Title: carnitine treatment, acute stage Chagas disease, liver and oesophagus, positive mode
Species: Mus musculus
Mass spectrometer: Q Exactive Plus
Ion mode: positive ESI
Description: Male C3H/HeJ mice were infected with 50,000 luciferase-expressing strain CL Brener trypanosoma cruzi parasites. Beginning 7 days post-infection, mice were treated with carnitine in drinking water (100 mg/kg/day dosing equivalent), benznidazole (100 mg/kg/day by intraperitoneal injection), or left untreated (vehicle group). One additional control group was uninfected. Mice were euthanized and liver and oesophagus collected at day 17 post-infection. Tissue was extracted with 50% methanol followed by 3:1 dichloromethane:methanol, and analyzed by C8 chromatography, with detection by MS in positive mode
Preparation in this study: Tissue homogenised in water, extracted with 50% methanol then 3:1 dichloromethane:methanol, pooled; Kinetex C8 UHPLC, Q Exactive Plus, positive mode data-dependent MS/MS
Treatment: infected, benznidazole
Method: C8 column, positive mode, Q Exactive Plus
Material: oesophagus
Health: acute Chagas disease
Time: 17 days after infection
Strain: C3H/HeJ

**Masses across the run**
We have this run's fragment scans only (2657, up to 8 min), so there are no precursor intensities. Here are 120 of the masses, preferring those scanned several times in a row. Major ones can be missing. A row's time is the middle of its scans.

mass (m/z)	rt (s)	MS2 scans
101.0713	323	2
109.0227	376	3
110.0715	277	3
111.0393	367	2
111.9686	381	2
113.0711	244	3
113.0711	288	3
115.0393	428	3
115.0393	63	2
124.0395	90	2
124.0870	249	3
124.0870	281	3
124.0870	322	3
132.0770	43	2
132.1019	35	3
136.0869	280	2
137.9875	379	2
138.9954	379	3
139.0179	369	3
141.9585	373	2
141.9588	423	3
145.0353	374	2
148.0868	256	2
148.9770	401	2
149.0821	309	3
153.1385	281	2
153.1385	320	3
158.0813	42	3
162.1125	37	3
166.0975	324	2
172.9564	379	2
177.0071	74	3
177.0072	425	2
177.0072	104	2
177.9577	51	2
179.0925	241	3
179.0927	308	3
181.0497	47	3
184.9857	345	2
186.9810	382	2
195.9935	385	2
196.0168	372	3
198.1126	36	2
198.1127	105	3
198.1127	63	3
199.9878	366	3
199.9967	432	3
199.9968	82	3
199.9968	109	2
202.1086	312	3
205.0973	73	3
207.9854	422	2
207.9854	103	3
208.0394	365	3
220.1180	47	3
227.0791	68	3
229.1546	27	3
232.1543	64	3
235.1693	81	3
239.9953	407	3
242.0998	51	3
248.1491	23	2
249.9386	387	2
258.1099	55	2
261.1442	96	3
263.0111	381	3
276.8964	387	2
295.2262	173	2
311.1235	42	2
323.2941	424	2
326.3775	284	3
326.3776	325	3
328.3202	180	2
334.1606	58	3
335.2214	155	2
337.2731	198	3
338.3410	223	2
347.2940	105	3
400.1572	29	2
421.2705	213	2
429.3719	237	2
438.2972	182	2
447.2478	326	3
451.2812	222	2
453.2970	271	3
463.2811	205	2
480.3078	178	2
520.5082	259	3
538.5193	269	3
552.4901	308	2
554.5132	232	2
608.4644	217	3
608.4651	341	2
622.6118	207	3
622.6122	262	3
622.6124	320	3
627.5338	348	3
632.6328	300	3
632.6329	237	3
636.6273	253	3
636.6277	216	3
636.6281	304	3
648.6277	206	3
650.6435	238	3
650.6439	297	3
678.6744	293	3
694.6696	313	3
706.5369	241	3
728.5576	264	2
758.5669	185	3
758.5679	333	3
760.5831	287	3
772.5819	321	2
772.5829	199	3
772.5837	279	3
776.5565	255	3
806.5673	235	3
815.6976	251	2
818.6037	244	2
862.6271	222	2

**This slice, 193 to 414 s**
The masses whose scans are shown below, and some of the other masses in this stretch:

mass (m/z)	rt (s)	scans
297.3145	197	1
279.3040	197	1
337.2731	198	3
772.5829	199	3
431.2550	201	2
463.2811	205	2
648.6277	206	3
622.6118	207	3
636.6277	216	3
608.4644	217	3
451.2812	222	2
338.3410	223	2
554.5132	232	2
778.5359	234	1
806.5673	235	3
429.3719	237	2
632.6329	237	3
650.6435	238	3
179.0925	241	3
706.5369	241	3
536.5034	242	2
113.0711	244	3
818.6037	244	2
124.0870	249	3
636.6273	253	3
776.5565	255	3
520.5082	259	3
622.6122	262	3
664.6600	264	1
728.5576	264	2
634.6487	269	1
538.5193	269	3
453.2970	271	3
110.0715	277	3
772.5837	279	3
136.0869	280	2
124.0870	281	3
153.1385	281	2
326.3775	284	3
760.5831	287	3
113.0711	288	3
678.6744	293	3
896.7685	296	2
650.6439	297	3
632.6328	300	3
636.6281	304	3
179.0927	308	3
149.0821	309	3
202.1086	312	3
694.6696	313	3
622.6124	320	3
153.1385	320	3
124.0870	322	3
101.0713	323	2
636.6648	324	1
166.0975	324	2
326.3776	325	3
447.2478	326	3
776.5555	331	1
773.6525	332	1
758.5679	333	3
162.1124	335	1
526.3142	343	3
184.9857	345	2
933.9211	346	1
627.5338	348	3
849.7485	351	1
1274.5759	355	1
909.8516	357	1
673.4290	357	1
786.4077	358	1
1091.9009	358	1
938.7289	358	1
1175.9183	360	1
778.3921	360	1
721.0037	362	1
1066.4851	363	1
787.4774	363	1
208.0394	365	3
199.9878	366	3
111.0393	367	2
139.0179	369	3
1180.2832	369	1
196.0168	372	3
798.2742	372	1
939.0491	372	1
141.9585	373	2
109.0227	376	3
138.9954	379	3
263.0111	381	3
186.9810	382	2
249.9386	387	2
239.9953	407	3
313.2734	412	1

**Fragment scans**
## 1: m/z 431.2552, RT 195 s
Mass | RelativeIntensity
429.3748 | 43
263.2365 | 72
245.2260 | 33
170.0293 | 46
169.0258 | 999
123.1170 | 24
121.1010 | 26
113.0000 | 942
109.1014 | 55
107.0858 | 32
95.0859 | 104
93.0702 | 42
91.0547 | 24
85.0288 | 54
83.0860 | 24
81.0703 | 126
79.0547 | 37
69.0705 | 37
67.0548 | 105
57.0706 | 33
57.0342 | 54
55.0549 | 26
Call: Composition C22H40O6P+; not identified further. Another ion of the same compound would help confirm this.
Assigned peaks:
263.2365 C18H31O+
169.0258 C4H10O5P+
113.0000 CH6O4P+
109.1014 C8H13+
95.0859 C7H11+
93.0702 C7H9+
85.0288 C4H5O2+
81.0703 C6H9+
67.0548 C5H7+
57.0342 C3H5O+

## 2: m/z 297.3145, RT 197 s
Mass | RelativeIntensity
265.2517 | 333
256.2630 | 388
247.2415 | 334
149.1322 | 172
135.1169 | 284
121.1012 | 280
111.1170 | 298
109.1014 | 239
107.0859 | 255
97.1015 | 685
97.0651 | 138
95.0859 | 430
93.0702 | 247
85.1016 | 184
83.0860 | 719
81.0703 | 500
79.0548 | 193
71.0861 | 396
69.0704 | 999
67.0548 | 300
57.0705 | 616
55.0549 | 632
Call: Composition C20H41O+; not identified further.
Assigned peaks:
111.1170 C8H15+
109.1014 C8H13+
97.1015 C7H13+
95.0859 C7H11+
85.1016 C6H13+
83.0860 C6H11+
81.0703 C6H9+
71.0861 C5H11+
69.0704 C5H9+
67.0548 C5H7+
57.0705 C4H9+
55.0549 C4H7+

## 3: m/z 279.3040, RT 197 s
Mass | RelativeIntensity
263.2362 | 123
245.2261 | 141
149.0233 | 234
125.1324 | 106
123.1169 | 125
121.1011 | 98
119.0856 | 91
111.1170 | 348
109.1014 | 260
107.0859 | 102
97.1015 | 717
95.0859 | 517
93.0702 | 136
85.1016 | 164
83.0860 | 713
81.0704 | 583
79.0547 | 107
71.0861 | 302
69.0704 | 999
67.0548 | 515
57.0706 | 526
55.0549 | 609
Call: Composition C20H39+; not identified further.
Assigned peaks:
125.1324 C9H17+
123.1169 C9H15+
111.1170 C8H15+
109.1014 C8H13+
97.1015 C7H13+
95.0859 C7H11+
85.1016 C6H13+
83.0860 C6H11+
81.0704 C6H9+
71.0861 C5H11+
69.0704 C5H9+
67.0548 C5H7+
57.0706 C4H9+
55.0549 C4H7+

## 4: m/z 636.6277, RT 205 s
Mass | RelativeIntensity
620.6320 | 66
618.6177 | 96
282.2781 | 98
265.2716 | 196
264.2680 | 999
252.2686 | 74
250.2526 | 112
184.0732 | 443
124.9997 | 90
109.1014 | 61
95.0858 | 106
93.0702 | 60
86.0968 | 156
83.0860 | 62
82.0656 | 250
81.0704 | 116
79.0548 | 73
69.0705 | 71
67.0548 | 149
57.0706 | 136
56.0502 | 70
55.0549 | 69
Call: The fragments point to ceramide: Cer 18:1;O2/23:0, C41H81NO3, [M+H]+.
Assigned peaks:
618.6177 C41H80NO2+ (H2O lost)
264.2680 C18H34N+
252.2686 C17H34N+
250.2526 C17H32N+
109.1014 C8H13+
95.0858 C7H11+
93.0702 C7H9+
83.0860 C6H11+
82.0656 C5H8N+
81.0704 C6H9+
79.0548 C6H7+
69.0705 C5H9+
67.0548 C5H7+
57.0706 C4H9+
56.0502 C3H6N+
55.0549 C4H7+

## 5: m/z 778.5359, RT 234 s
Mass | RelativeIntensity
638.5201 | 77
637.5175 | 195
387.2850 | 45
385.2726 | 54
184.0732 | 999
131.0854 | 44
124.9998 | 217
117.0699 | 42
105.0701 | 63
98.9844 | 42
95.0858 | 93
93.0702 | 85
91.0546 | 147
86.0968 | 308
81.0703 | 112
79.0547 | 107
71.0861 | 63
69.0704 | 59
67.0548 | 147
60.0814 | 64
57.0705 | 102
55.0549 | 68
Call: Best ion formula, uncertain: C44H77NO8P+.
Assigned peaks:
184.0732 C5H15NO4P+
131.0854 C10H11+
124.9998 C2H6O4P+
117.0699 C9H9+
105.0701 C8H9+
98.9844 H4O4P+
95.0858 C7H11+
93.0702 C7H9+
91.0546 C7H7+
86.0968 C5H12N+
81.0703 C6H9+
79.0547 C6H7+
71.0861 C5H11+
69.0704 C5H9+
67.0548 C5H7+
60.0814 C3H10N+
57.0705 C4H9+
55.0549 C4H7+

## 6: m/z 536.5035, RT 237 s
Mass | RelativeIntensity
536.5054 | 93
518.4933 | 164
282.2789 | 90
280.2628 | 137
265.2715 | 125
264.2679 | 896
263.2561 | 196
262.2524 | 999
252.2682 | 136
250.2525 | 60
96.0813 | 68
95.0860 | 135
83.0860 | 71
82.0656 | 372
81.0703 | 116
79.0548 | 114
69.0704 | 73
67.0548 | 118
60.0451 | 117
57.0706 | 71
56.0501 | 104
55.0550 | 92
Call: Fragments are those of a ceramide. Mass fits Cer 34:2;O2, C34H65NO3, as [M+H]+.
Assigned peaks:
536.5054 C34H66NO3+ precursor
518.4933 C34H64NO2+ (H2O lost)
282.2789 C18H36NO+
280.2628 C18H34NO+
264.2679 C18H34N+
262.2524 C18H32N+
252.2682 C17H34N+
250.2525 C17H32N+
96.0813 C6H10N+
95.0860 C7H11+
83.0860 C6H11+
82.0656 C5H8N+
81.0703 C6H9+
79.0548 C6H7+
69.0704 C5H9+
67.0548 C5H7+
60.0451 C2H6NO+
57.0706 C4H9+
56.0501 C3H6N+
55.0550 C4H7+

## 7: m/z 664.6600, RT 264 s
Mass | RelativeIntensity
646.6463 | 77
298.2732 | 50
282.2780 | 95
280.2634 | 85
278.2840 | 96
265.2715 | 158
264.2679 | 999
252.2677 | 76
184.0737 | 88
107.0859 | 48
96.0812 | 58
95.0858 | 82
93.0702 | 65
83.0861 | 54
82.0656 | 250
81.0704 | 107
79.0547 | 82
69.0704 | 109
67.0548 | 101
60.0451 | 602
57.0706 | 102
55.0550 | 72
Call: [M+H]+ of Cer 18:1;O2/25:0, C43H85NO3 (rule-based lipid annotation).
Assigned peaks:
298.2732 C18H36NO2+
280.2634 C18H34NO+
278.2840 C19H36N+
264.2679 C18H34N+
252.2677 C17H34N+
107.0859 C8H11+
96.0812 C6H10N+
95.0858 C7H11+
93.0702 C7H9+
83.0861 C6H11+
82.0656 C5H8N+
81.0704 C6H9+
79.0547 C6H7+
69.0704 C5H9+
67.0548 C5H7+
60.0451 C2H6NO+
57.0706 C4H9+
55.0550 C4H7+

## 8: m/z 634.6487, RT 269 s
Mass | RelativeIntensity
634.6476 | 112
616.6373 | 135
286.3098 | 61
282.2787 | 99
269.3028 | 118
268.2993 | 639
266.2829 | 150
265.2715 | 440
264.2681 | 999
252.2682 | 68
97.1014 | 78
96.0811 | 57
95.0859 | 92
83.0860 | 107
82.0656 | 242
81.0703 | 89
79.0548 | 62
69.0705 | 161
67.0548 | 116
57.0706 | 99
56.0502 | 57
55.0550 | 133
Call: C42H84NO2+; most likely C42H83NO2 as [M+H]+. No structure assigned.
Assigned peaks:
634.6476 C42H84NO2+ precursor
616.6373 C42H82NO+ (H2O lost)
286.3098 C18H40NO+
282.2787 C18H36NO+
268.2993 C18H38N+
264.2681 C18H34N+
252.2682 C17H34N+
97.1014 C7H13+
96.0811 C6H10N+
95.0859 C7H11+
83.0860 C6H11+
82.0656 C5H8N+
81.0703 C6H9+
79.0548 C6H7+
69.0705 C5H9+
67.0548 C5H7+
57.0706 C4H9+
56.0502 C3H6N+
55.0550 C4H7+
Structure candidates for C42H83NO2 [M+H]+, most likely first:
15% N-[(2S,3R)-3-hydroxyoctadecan-2-yl]tetracos-15-enamide, CCCCCCCCC=CCCCCCCCCCCCCCC(=O)NC(C)C(O)CCCCCCCCCCCCCCC
7% CCCCCCCCC=CCCCCCCCCCCCCCC(=O)NCCCCCCCCCCCCCCCCCCO (in silico)
78% other

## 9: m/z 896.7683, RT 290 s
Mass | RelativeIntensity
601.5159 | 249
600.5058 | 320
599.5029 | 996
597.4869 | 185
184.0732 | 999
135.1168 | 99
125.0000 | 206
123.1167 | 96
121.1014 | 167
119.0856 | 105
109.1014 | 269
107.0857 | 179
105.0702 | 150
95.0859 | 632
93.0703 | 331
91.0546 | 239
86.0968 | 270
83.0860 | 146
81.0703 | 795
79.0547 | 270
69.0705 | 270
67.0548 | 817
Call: Level 4: C57H102NO6+.
Assigned peaks:
599.5029 C39H67O4+
597.4869 C39H65O4+
135.1168 C10H15+
123.1167 C9H15+
121.1014 C9H13+
119.0856 C9H11+
109.1014 C8H13+
107.0857 C8H11+
105.0702 C8H9+
95.0859 C7H11+
93.0703 C7H9+
91.0546 C7H7+
86.0968 C5H12N+
83.0860 C6H11+
81.0703 C6H9+
79.0547 C6H7+
69.0705 C5H9+
67.0548 C5H7+

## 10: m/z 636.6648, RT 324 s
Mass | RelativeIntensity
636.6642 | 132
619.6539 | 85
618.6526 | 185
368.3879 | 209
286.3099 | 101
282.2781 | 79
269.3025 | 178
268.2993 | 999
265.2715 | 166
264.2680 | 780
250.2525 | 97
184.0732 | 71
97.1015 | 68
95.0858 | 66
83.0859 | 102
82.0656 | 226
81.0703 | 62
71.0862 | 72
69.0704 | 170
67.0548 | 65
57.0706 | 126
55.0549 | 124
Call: The ion is best explained as C42H86NO2+.
Assigned peaks:
636.6642 C42H86NO2+ precursor
618.6526 C42H84NO+ (H2O lost)
368.3879 C24H50NO+
286.3099 C18H40NO+
268.2993 C18H38N+
264.2680 C18H34N+
250.2525 C17H32N+
97.1015 C7H13+
95.0858 C7H11+
83.0859 C6H11+
82.0656 C5H8N+
81.0703 C6H9+
71.0862 C5H11+
69.0704 C5H9+
67.0548 C5H7+
57.0706 C4H9+
55.0549 C4H7+

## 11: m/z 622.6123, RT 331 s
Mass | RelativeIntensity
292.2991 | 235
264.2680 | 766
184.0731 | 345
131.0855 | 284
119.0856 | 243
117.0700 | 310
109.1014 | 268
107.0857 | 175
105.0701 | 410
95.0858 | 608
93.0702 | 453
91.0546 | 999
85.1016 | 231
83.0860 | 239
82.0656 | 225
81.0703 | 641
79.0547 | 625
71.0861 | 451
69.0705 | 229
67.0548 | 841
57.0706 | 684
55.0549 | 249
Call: ceramide; Cer 40:1;O2; C40H79NO3; [M+H]+.
Assigned peaks:
292.2991 C20H38N+
264.2680 C18H34N+
131.0855 C10H11+
119.0856 C9H11+
117.0700 C9H9+
109.1014 C8H13+
107.0857 C8H11+
105.0701 C8H9+
95.0858 C7H11+
93.0702 C7H9+
91.0546 C7H7+
85.1016 C6H13+
83.0860 C6H11+
82.0656 C5H8N+
81.0703 C6H9+
79.0547 C6H7+
71.0861 C5H11+
69.0705 C5H9+
67.0548 C5H7+
57.0706 C4H9+
55.0549 C4H7+

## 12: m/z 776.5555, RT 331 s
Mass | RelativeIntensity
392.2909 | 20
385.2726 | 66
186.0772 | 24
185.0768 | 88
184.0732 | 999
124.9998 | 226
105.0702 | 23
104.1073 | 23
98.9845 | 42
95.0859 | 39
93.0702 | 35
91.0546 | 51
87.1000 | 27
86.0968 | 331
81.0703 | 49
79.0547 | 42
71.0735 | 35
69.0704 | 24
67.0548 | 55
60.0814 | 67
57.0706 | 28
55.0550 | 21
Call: Composition C45H79NO7P+; not identified further. Class: Glycerophospholipids.
Assigned peaks:
184.0732 C5H15NO4P+
124.9998 C2H6O4P+
98.9845 H4O4P+
91.0546 C7H7+
86.0968 C5H12N+
81.0703 C6H9+
79.0547 C6H7+
67.0548 C5H7+
60.0814 C3H10N+

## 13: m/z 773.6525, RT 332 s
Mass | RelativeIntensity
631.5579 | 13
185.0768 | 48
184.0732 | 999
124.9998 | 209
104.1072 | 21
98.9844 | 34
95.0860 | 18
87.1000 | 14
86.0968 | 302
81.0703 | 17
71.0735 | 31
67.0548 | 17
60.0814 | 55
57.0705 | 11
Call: SM 39:1;O2, C44H89N2O6P, [M+H]+; sphingomyelin by its class-specific fragments.
Assigned peaks:
184.0732 C5H15NO4P+
124.9998 C2H6O4P+
86.0968 C5H12N+
60.0814 C3H10N+

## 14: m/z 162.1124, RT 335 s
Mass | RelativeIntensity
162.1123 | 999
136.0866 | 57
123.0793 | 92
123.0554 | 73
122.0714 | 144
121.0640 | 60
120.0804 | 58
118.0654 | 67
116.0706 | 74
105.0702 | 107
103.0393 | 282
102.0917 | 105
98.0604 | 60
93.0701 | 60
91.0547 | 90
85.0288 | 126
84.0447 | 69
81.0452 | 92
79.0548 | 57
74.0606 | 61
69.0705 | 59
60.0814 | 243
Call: Composition C7H16NO3+; not identified further. Class: Organonitrogen compounds.
Assigned peaks:
162.1123 C7H16NO3+ precursor
116.0706 C5H10NO2+ (C2H6O lost)
103.0393 C4H7O3+ (C3H9N lost)
102.0917 C5H12NO+ (C2H4O2 lost)
98.0604 C5H8NO+
91.0547 C7H7+
85.0288 C4H5O2+
84.0447 C4H6NO+
79.0548 C6H7+
74.0606 C3H8NO+ (C4H8O2 lost)
69.0705 C5H9+ (C2H7NO3 lost)
60.0814 C3H10N+

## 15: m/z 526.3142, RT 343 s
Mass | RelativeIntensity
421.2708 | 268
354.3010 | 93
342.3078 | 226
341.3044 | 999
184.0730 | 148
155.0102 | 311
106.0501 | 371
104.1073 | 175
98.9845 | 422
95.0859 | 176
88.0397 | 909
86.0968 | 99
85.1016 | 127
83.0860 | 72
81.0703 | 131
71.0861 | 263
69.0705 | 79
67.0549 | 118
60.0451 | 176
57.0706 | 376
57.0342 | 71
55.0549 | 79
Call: Lipid LPS 18:0 (C24H48NO9P, [M+H]+); chains and positions are not fixed.
Assigned peaks:
421.2708 C21H42O6P+
354.3010 C21H40NO3+
341.3044 C21H41O3+
184.0730 C5H15NO4P+
155.0102 C3H8O5P+
106.0501 C3H8NO3+
104.1073 C5H14NO+
98.9845 H4O4P+
95.0859 C7H11+
88.0397 C3H6NO2+
86.0968 C5H12N+
85.1016 C6H13+
83.0860 C6H11+
81.0703 C6H9+
71.0861 C5H11+
69.0705 C5H9+
67.0549 C5H7+
60.0451 C2H6NO+
57.0706 C4H9+
57.0342 C3H5O+
55.0549 C4H7+

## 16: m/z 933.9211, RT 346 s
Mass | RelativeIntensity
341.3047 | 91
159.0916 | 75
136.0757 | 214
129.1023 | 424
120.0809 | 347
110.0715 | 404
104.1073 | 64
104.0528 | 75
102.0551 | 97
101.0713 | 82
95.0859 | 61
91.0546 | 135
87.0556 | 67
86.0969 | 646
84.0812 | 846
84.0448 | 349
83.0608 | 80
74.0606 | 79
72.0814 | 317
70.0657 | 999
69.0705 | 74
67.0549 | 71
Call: By mass alone: 159.0916 C10H11N2+, 120.0809 C8H10N+, 110.0715 C5H8N3+, 104.1073 C5H14NO+, 102.0551 C4H8NO2+, 101.0713 C4H9N2O+, 95.0859 C7H11+, 91.0546 C7H7+, 87.0556 C3H7N2O+, 86.0969 C5H12N+, 84.0812 C5H10N+, 84.0448 C4H6NO+, 83.0608 C4H7N2+, 74.0606 C3H8NO+, 72.0814 C4H10N+, 70.0657 C4H8N+, 69.0705 C5H9+, 67.0549 C5H7+. Often a marker: 120.0809 (phenylalanine immonium), 110.0715 (histidine immonium), 84.0812 (lysine or pipecolate immonium); isomers are possible.

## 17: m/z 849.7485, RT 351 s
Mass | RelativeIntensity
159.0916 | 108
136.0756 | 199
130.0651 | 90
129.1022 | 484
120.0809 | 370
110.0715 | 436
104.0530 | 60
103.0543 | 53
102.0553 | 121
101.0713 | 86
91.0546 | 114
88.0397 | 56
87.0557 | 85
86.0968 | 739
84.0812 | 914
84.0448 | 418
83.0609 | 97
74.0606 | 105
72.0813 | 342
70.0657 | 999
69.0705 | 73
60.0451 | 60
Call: By mass alone: 159.0916 C10H11N2+, 130.0651 C9H8N+, 120.0809 C8H10N+, 110.0715 C5H8N3+, 103.0543 C8H7+, 102.0553 C4H8NO2+, 101.0713 C4H9N2O+, 91.0546 C7H7+, 88.0397 C3H6NO2+, 87.0557 C3H7N2O+, 86.0968 C5H12N+, 84.0812 C5H10N+, 84.0448 C4H6NO+, 83.0609 C4H7N2+, 74.0606 C3H8NO+, 72.0813 C4H10N+, 70.0657 C4H8N+, 69.0705 C5H9+, 60.0451 C2H6NO+. Often a marker: 120.0809 (phenylalanine immonium), 110.0715 (histidine immonium), 84.0812 (lysine or pipecolate immonium); isomers are possible.

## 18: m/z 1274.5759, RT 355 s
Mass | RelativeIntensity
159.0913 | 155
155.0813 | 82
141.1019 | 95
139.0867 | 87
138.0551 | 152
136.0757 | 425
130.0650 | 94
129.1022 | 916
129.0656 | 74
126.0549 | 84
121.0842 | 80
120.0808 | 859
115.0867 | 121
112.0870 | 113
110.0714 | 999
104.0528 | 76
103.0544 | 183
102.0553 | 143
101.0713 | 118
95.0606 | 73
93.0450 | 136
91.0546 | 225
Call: By mass alone: 159.0913 C10H11N2+, 130.0650 C9H8N+, 129.0656 C5H9N2O2+, 120.0808 C8H10N+, 115.0867 C5H11N2O+, 112.0870 C5H10N3+, 110.0714 C5H8N3+, 103.0544 C8H7+, 102.0553 C4H8NO2+, 101.0713 C4H9N2O+, 95.0606 C5H7N2+, 93.0450 C5H5N2+, 91.0546 C7H7+. Often a marker: 159.0913 (tryptophan immonium), 120.0808 (phenylalanine immonium), 110.0714 (histidine immonium); isomers are possible.

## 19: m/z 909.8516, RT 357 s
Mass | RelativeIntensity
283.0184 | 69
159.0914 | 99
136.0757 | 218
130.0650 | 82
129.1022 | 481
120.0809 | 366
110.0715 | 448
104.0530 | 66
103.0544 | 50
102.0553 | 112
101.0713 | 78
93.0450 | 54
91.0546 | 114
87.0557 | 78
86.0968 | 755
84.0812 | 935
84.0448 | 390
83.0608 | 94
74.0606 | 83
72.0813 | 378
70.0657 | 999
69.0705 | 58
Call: By mass alone: 159.0914 C10H11N2+, 130.0650 C9H8N+, 120.0809 C8H10N+, 110.0715 C5H8N3+, 103.0544 C8H7+, 102.0553 C4H8NO2+, 101.0713 C4H9N2O+, 93.0450 C5H5N2+, 91.0546 C7H7+, 87.0557 C3H7N2O+, 86.0968 C5H12N+, 84.0812 C5H10N+, 84.0448 C4H6NO+, 83.0608 C4H7N2+, 74.0606 C3H8NO+, 72.0813 C4H10N+, 70.0657 C4H8N+, 69.0705 C5H9+. Often a marker: 120.0809 (phenylalanine immonium), 110.0715 (histidine immonium), 86.0968 (leucine or isoleucine immonium); isomers are possible.

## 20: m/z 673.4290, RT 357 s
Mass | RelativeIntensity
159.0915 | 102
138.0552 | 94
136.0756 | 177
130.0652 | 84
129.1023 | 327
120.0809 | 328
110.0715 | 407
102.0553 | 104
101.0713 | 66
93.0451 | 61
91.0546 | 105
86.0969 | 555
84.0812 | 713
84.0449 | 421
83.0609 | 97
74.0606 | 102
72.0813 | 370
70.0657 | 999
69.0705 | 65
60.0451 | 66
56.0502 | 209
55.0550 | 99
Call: By mass alone: 159.0915 C10H11N2+, 138.0552 C7H8NO2+, 130.0652 C9H8N+, 120.0809 C8H10N+, 110.0715 C5H8N3+, 102.0553 C4H8NO2+, 101.0713 C4H9N2O+, 93.0451 C5H5N2+, 91.0546 C7H7+, 86.0969 C5H12N+, 84.0812 C5H10N+, 84.0449 C4H6NO+, 83.0609 C4H7N2+, 74.0606 C3H8NO+, 72.0813 C4H10N+, 70.0657 C4H8N+, 69.0705 C5H9+, 60.0451 C2H6NO+, 56.0502 C3H6N+, 55.0550 C4H7+. Often a marker: 120.0809 (phenylalanine immonium), 110.0715 (histidine immonium), 86.0969 (leucine or isoleucine immonium); isomers are possible.

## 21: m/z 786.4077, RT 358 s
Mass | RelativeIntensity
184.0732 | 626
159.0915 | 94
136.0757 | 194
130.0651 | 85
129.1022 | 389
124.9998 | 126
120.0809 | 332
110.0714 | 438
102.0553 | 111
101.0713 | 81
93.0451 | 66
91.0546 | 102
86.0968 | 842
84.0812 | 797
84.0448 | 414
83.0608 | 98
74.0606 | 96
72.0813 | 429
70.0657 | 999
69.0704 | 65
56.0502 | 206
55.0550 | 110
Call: By mass alone: 159.0915 C10H11N2+, 130.0651 C9H8N+, 120.0809 C8H10N+, 110.0714 C5H8N3+, 102.0553 C4H8NO2+, 101.0713 C4H9N2O+, 93.0451 C5H5N2+, 91.0546 C7H7+, 86.0968 C5H12N+, 84.0812 C5H10N+, 84.0448 C4H6NO+, 83.0608 C4H7N2+, 74.0606 C3H8NO+, 72.0813 C4H10N+, 70.0657 C4H8N+, 69.0704 C5H9+, 56.0502 C3H6N+, 55.0550 C4H7+. Often a marker: 120.0809 (phenylalanine immonium), 110.0714 (histidine immonium), 84.0812 (lysine or pipecolate immonium); isomers are possible.

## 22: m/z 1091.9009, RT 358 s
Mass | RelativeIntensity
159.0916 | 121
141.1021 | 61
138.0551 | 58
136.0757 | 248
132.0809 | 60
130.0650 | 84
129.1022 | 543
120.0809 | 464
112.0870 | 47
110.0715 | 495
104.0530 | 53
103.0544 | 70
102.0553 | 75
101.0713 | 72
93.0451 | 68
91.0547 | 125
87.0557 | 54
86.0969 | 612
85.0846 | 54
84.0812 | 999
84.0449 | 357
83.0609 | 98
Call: By mass alone: 159.0916 C10H11N2+, 132.0809 C9H10N+, 130.0650 C9H8N+, 120.0809 C8H10N+, 110.0715 C5H8N3+, 103.0544 C8H7+, 102.0553 C4H8NO2+, 101.0713 C4H9N2O+, 93.0451 C5H5N2+, 91.0547 C7H7+, 87.0557 C3H7N2O+, 86.0969 C5H12N+, 84.0812 C5H10N+, 84.0449 C4H6NO+, 83.0609 C4H7N2+. Often a marker: 120.0809 (phenylalanine immonium), 110.0715 (histidine immonium), 86.0969 (leucine or isoleucine immonium); isomers are possible.

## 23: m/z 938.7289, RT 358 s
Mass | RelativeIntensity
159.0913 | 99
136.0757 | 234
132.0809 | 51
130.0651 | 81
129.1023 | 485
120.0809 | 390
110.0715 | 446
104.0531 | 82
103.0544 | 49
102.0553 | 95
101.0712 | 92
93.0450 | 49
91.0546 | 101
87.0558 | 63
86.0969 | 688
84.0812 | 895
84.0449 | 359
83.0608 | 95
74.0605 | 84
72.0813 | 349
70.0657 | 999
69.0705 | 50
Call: By mass alone: 159.0913 C10H11N2+, 132.0809 C9H10N+, 130.0651 C9H8N+, 120.0809 C8H10N+, 110.0715 C5H8N3+, 102.0553 C4H8NO2+, 101.0712 C4H9N2O+, 91.0546 C7H7+, 87.0558 C3H7N2O+, 86.0969 C5H12N+, 84.0812 C5H10N+, 84.0449 C4H6NO+, 83.0608 C4H7N2+, 74.0605 C3H8NO+, 72.0813 C4H10N+, 70.0657 C4H8N+, 69.0705 C5H9+. Often a marker: 120.0809 (phenylalanine immonium), 110.0715 (histidine immonium), 86.0969 (leucine or isoleucine immonium); isomers are possible.

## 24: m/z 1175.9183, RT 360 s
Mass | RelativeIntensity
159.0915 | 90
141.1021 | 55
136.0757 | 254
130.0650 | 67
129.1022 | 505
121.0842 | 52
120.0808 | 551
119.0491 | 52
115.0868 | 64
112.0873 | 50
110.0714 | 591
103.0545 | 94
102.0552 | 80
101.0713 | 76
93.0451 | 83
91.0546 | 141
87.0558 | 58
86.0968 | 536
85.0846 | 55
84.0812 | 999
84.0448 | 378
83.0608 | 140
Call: By mass alone: 159.0915 C10H11N2+, 130.0650 C9H8N+, 120.0808 C8H10N+, 115.0868 C5H11N2O+, 110.0714 C5H8N3+, 103.0545 C8H7+, 102.0552 C4H8NO2+, 101.0713 C4H9N2O+, 93.0451 C5H5N2+, 91.0546 C7H7+, 87.0558 C3H7N2O+, 86.0968 C5H12N+, 84.0812 C5H10N+, 84.0448 C4H6NO+, 83.0608 C4H7N2+. Often a marker: 120.0808 (phenylalanine immonium), 110.0714 (histidine immonium), 86.0968 (leucine or isoleucine immonium); isomers are possible.

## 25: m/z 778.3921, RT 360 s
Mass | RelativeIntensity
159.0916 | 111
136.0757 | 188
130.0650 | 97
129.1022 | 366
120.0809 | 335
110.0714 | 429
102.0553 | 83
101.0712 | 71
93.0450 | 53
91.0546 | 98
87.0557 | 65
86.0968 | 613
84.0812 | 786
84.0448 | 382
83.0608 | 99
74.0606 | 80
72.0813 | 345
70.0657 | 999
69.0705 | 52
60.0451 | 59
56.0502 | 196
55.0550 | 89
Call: By mass alone: 159.0916 C10H11N2+, 130.0650 C9H8N+, 120.0809 C8H10N+, 110.0714 C5H8N3+, 102.0553 C4H8NO2+, 101.0712 C4H9N2O+, 93.0450 C5H5N2+, 91.0546 C7H7+, 87.0557 C3H7N2O+, 86.0968 C5H12N+, 84.0812 C5H10N+, 84.0448 C4H6NO+, 83.0608 C4H7N2+, 74.0606 C3H8NO+, 72.0813 C4H10N+, 70.0657 C4H8N+, 69.0705 C5H9+, 60.0451 C2H6NO+, 56.0502 C3H6N+, 55.0550 C4H7+. Often a marker: 120.0809 (phenylalanine immonium), 110.0714 (histidine immonium), 86.0968 (leucine or isoleucine immonium); isomers are possible.

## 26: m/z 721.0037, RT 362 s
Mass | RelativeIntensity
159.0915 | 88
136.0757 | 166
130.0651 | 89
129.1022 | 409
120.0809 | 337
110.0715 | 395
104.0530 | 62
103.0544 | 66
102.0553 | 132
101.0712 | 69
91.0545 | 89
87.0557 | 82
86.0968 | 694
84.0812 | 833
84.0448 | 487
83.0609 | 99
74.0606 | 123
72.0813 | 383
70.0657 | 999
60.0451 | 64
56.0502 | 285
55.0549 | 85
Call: By mass alone: 159.0915 C10H11N2+, 130.0651 C9H8N+, 120.0809 C8H10N+, 110.0715 C5H8N3+, 103.0544 C8H7+, 102.0553 C4H8NO2+, 101.0712 C4H9N2O+, 91.0545 C7H7+, 87.0557 C3H7N2O+, 86.0968 C5H12N+, 84.0812 C5H10N+, 84.0448 C4H6NO+, 83.0609 C4H7N2+, 74.0606 C3H8NO+, 72.0813 C4H10N+, 70.0657 C4H8N+, 60.0451 C2H6NO+, 56.0502 C3H6N+, 55.0549 C4H7+. Often a marker: 120.0809 (phenylalanine immonium), 110.0715 (histidine immonium), 84.0812 (lysine or pipecolate immonium); isomers are possible.

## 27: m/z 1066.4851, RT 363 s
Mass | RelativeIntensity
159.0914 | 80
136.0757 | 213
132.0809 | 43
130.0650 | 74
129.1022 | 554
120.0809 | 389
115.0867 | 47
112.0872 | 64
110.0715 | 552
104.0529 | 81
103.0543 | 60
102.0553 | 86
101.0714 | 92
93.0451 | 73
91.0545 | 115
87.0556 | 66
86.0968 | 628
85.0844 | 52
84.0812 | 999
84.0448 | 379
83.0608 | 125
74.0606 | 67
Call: By mass alone: 159.0914 C10H11N2+, 130.0650 C9H8N+, 120.0809 C8H10N+, 110.0715 C5H8N3+, 103.0543 C8H7+, 102.0553 C4H8NO2+, 101.0714 C4H9N2O+, 93.0451 C5H5N2+, 91.0545 C7H7+, 87.0556 C3H7N2O+, 86.0968 C5H12N+, 84.0812 C5H10N+, 84.0448 C4H6NO+, 83.0608 C4H7N2+, 74.0606 C3H8NO+. Often a marker: 120.0809 (phenylalanine immonium), 110.0715 (histidine immonium), 86.0968 (leucine or isoleucine immonium); isomers are possible.

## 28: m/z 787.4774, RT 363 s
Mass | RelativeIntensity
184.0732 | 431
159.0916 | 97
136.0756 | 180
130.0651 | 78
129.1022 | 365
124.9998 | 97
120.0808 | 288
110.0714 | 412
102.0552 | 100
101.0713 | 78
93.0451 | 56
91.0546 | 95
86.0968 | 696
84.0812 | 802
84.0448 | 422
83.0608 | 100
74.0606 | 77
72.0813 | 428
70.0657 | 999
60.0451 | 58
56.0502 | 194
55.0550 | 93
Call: By mass alone: 159.0916 C10H11N2+, 130.0651 C9H8N+, 120.0808 C8H10N+, 110.0714 C5H8N3+, 102.0552 C4H8NO2+, 101.0713 C4H9N2O+, 93.0451 C5H5N2+, 91.0546 C7H7+, 86.0968 C5H12N+, 84.0812 C5H10N+, 84.0448 C4H6NO+, 83.0608 C4H7N2+, 74.0606 C3H8NO+, 72.0813 C4H10N+, 70.0657 C4H8N+, 60.0451 C2H6NO+, 56.0502 C3H6N+, 55.0550 C4H7+. Often a marker: 120.0808 (phenylalanine immonium), 110.0714 (histidine immonium), 84.0812 (lysine or pipecolate immonium); isomers are possible.

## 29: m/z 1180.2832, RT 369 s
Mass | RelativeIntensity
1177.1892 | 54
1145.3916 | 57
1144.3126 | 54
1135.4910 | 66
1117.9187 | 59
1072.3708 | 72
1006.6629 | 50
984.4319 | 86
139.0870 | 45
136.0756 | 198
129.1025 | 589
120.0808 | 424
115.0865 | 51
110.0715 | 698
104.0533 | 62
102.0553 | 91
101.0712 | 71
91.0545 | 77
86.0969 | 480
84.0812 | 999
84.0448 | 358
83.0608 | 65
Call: By mass alone: 120.0808 C8H10N+, 115.0865 C5H11N2O+, 110.0715 C5H8N3+, 102.0553 C4H8NO2+, 101.0712 C4H9N2O+, 91.0545 C7H7+, 86.0969 C5H12N+, 84.0812 C5H10N+, 84.0448 C4H6NO+, 83.0608 C4H7N2+. Often a marker: 120.0808 (phenylalanine immonium), 110.0715 (histidine immonium), 86.0969 (leucine or isoleucine immonium); isomers are possible.

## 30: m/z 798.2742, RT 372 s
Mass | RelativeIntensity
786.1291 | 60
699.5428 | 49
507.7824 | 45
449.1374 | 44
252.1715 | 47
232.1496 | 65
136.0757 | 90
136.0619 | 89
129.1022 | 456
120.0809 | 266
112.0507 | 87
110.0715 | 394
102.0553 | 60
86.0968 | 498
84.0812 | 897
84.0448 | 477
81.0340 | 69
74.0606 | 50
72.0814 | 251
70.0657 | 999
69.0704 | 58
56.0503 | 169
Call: By mass alone: 120.0809 C8H10N+, 112.0507 C4H6N3O+, 110.0715 C5H8N3+, 102.0553 C4H8NO2+, 86.0968 C5H12N+, 84.0812 C5H10N+, 84.0448 C4H6NO+, 81.0340 C5H5O+, 74.0606 C3H8NO+, 72.0814 C4H10N+, 70.0657 C4H8N+, 69.0704 C5H9+, 56.0503 C3H6N+. Often a marker: 120.0809 (phenylalanine immonium), 110.0715 (histidine immonium), 86.0968 (leucine or isoleucine immonium); isomers are possible.

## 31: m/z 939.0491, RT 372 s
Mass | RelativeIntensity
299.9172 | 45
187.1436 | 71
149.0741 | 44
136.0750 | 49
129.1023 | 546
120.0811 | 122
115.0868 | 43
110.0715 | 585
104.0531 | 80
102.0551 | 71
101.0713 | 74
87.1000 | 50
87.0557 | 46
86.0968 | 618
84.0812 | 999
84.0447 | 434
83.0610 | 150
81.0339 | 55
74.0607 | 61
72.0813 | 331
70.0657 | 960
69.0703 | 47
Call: By mass alone: 120.0811 C8H10N+, 110.0715 C5H8N3+, 102.0551 C4H8NO2+, 101.0713 C4H9N2O+, 86.0968 C5H12N+, 84.0812 C5H10N+, 84.0447 C4H6NO+, 83.0610 C4H7N2+, 81.0339 C5H5O+, 74.0607 C3H8NO+, 72.0813 C4H10N+, 70.0657 C4H8N+. Often a marker: 110.0715 (histidine immonium), 86.0968 (leucine or isoleucine immonium), 84.0812 (lysine or pipecolate immonium); isomers are possible.

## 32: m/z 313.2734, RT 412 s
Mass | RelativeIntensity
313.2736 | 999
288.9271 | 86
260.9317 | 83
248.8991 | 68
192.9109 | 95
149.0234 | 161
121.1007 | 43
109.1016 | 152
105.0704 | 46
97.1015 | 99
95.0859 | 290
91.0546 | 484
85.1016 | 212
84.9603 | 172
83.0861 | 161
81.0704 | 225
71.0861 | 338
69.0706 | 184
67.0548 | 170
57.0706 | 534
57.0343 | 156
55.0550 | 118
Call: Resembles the [M+H-H2O]+ spectrum of MG 12:0 (m/z 257.2111); the precursor differs by +C4H8. 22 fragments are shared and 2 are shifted. That gives C19H37O3+. Treat the relationship as a lead only.
Assigned peaks:
313.2736 C19H37O3+ precursor
121.1007 C9H13+
109.1016 C8H13+
105.0704 C8H9+
97.1015 C7H13+
95.0859 C7H11+
91.0546 C7H7+
85.1016 C6H13+
83.0861 C6H11+
81.0704 C6H9+
71.0861 C5H11+
69.0706 C5H9+
67.0548 C5H7+
57.0706 C4H9+
57.0343 C3H5O+
55.0550 C4H7+

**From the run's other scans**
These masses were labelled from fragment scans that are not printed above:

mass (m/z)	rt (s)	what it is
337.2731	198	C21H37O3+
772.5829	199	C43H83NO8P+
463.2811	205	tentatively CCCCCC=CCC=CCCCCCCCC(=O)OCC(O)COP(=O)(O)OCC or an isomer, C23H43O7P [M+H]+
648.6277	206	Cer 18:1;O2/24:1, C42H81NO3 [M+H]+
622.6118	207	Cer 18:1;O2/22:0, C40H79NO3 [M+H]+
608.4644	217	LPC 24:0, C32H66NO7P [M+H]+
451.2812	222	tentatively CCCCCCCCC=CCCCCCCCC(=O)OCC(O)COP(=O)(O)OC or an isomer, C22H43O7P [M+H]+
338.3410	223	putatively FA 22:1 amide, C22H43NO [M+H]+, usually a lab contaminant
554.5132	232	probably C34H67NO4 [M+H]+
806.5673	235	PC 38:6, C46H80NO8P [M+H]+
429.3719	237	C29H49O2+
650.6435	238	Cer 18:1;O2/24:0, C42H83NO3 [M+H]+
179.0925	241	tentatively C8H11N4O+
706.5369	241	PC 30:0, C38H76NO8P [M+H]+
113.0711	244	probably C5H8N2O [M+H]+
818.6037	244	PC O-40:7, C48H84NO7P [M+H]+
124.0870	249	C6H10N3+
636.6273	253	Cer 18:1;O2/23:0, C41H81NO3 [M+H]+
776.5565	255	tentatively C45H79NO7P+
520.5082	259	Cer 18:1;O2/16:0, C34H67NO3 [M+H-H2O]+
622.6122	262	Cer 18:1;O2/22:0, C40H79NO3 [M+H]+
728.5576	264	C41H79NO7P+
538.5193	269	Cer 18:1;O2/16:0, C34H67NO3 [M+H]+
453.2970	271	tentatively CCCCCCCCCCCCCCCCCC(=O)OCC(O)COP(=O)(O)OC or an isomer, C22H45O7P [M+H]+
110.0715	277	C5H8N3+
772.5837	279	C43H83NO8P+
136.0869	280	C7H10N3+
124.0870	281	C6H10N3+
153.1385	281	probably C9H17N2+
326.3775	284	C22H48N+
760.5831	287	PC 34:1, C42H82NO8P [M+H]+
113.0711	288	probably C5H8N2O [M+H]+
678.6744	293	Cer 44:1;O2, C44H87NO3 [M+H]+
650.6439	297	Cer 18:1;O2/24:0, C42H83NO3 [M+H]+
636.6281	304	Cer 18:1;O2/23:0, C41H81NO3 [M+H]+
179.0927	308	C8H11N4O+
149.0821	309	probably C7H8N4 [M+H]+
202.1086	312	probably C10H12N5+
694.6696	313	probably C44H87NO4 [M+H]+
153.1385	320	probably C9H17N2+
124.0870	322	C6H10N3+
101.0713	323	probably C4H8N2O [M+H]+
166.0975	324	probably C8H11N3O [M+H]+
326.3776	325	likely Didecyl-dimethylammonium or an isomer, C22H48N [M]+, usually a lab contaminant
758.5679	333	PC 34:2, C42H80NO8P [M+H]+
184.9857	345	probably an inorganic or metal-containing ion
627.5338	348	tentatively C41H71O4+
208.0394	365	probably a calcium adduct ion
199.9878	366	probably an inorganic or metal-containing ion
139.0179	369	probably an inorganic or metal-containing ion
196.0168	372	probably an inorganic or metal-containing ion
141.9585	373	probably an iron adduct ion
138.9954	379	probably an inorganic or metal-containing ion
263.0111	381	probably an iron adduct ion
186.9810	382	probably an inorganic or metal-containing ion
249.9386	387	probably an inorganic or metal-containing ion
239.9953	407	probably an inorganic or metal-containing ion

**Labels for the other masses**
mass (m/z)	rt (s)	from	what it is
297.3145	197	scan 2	C20H41O+
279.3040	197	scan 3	C20H39+
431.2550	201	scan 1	probably C22H40O6P+
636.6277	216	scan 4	Cer 18:1;O2/23:0, C41H81NO3 [M+H]+
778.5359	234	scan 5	tentatively C44H77NO8P+
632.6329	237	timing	probably [M+H-H2O]+ of the molecule that gives 650.6435 (Cer 18:1;O2/24:0)
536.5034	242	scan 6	Cer 34:2;O2, C34H65NO3 [M+H]+
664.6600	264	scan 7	Cer 18:1;O2/25:0, C43H85NO3 [M+H]+
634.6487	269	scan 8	probably C42H83NO2 [M+H]+
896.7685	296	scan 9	C57H102NO6+
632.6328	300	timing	probably [M+H-H2O]+ of the molecule that gives 650.6439 (Cer 18:1;O2/24:0)
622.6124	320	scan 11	Cer 40:1;O2, C40H79NO3 [M+H]+
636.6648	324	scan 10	C42H86NO2+
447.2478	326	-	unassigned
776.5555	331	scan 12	C45H79NO7P+
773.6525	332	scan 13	SM 39:1;O2, C44H89N2O6P [M+H]+
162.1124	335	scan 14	C7H16NO3+
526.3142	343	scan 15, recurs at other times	LPS 18:0, C24H48NO9P [M+H]+ (perhaps background, or a peak's tail)
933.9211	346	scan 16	unassigned
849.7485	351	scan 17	unassigned
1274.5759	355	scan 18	unassigned
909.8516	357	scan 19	unassigned
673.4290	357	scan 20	unassigned
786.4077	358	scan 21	unassigned
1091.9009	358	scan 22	unassigned
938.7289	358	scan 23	unassigned
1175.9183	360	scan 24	unassigned
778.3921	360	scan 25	unassigned
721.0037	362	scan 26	unassigned
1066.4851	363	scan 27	unassigned
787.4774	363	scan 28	unassigned
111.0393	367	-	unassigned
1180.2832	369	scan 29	unassigned
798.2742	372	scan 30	unassigned
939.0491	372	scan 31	unassigned
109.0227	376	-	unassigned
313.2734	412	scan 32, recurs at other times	C19H37O3+ (perhaps background, or a peak's tail)

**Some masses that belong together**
- At 238 s, 2 masses probably come from one molecule, Cer 18:1;O2/24:0 (C42H83NO3): 650.6435 [M+H]+ and 632.6329 [M+H-H2O]+.
- At 297 s, 2 masses probably come from one molecule, Cer 18:1;O2/24:0 (C42H83NO3): 650.6439 [M+H]+ and 632.6328 [M+H-H2O]+.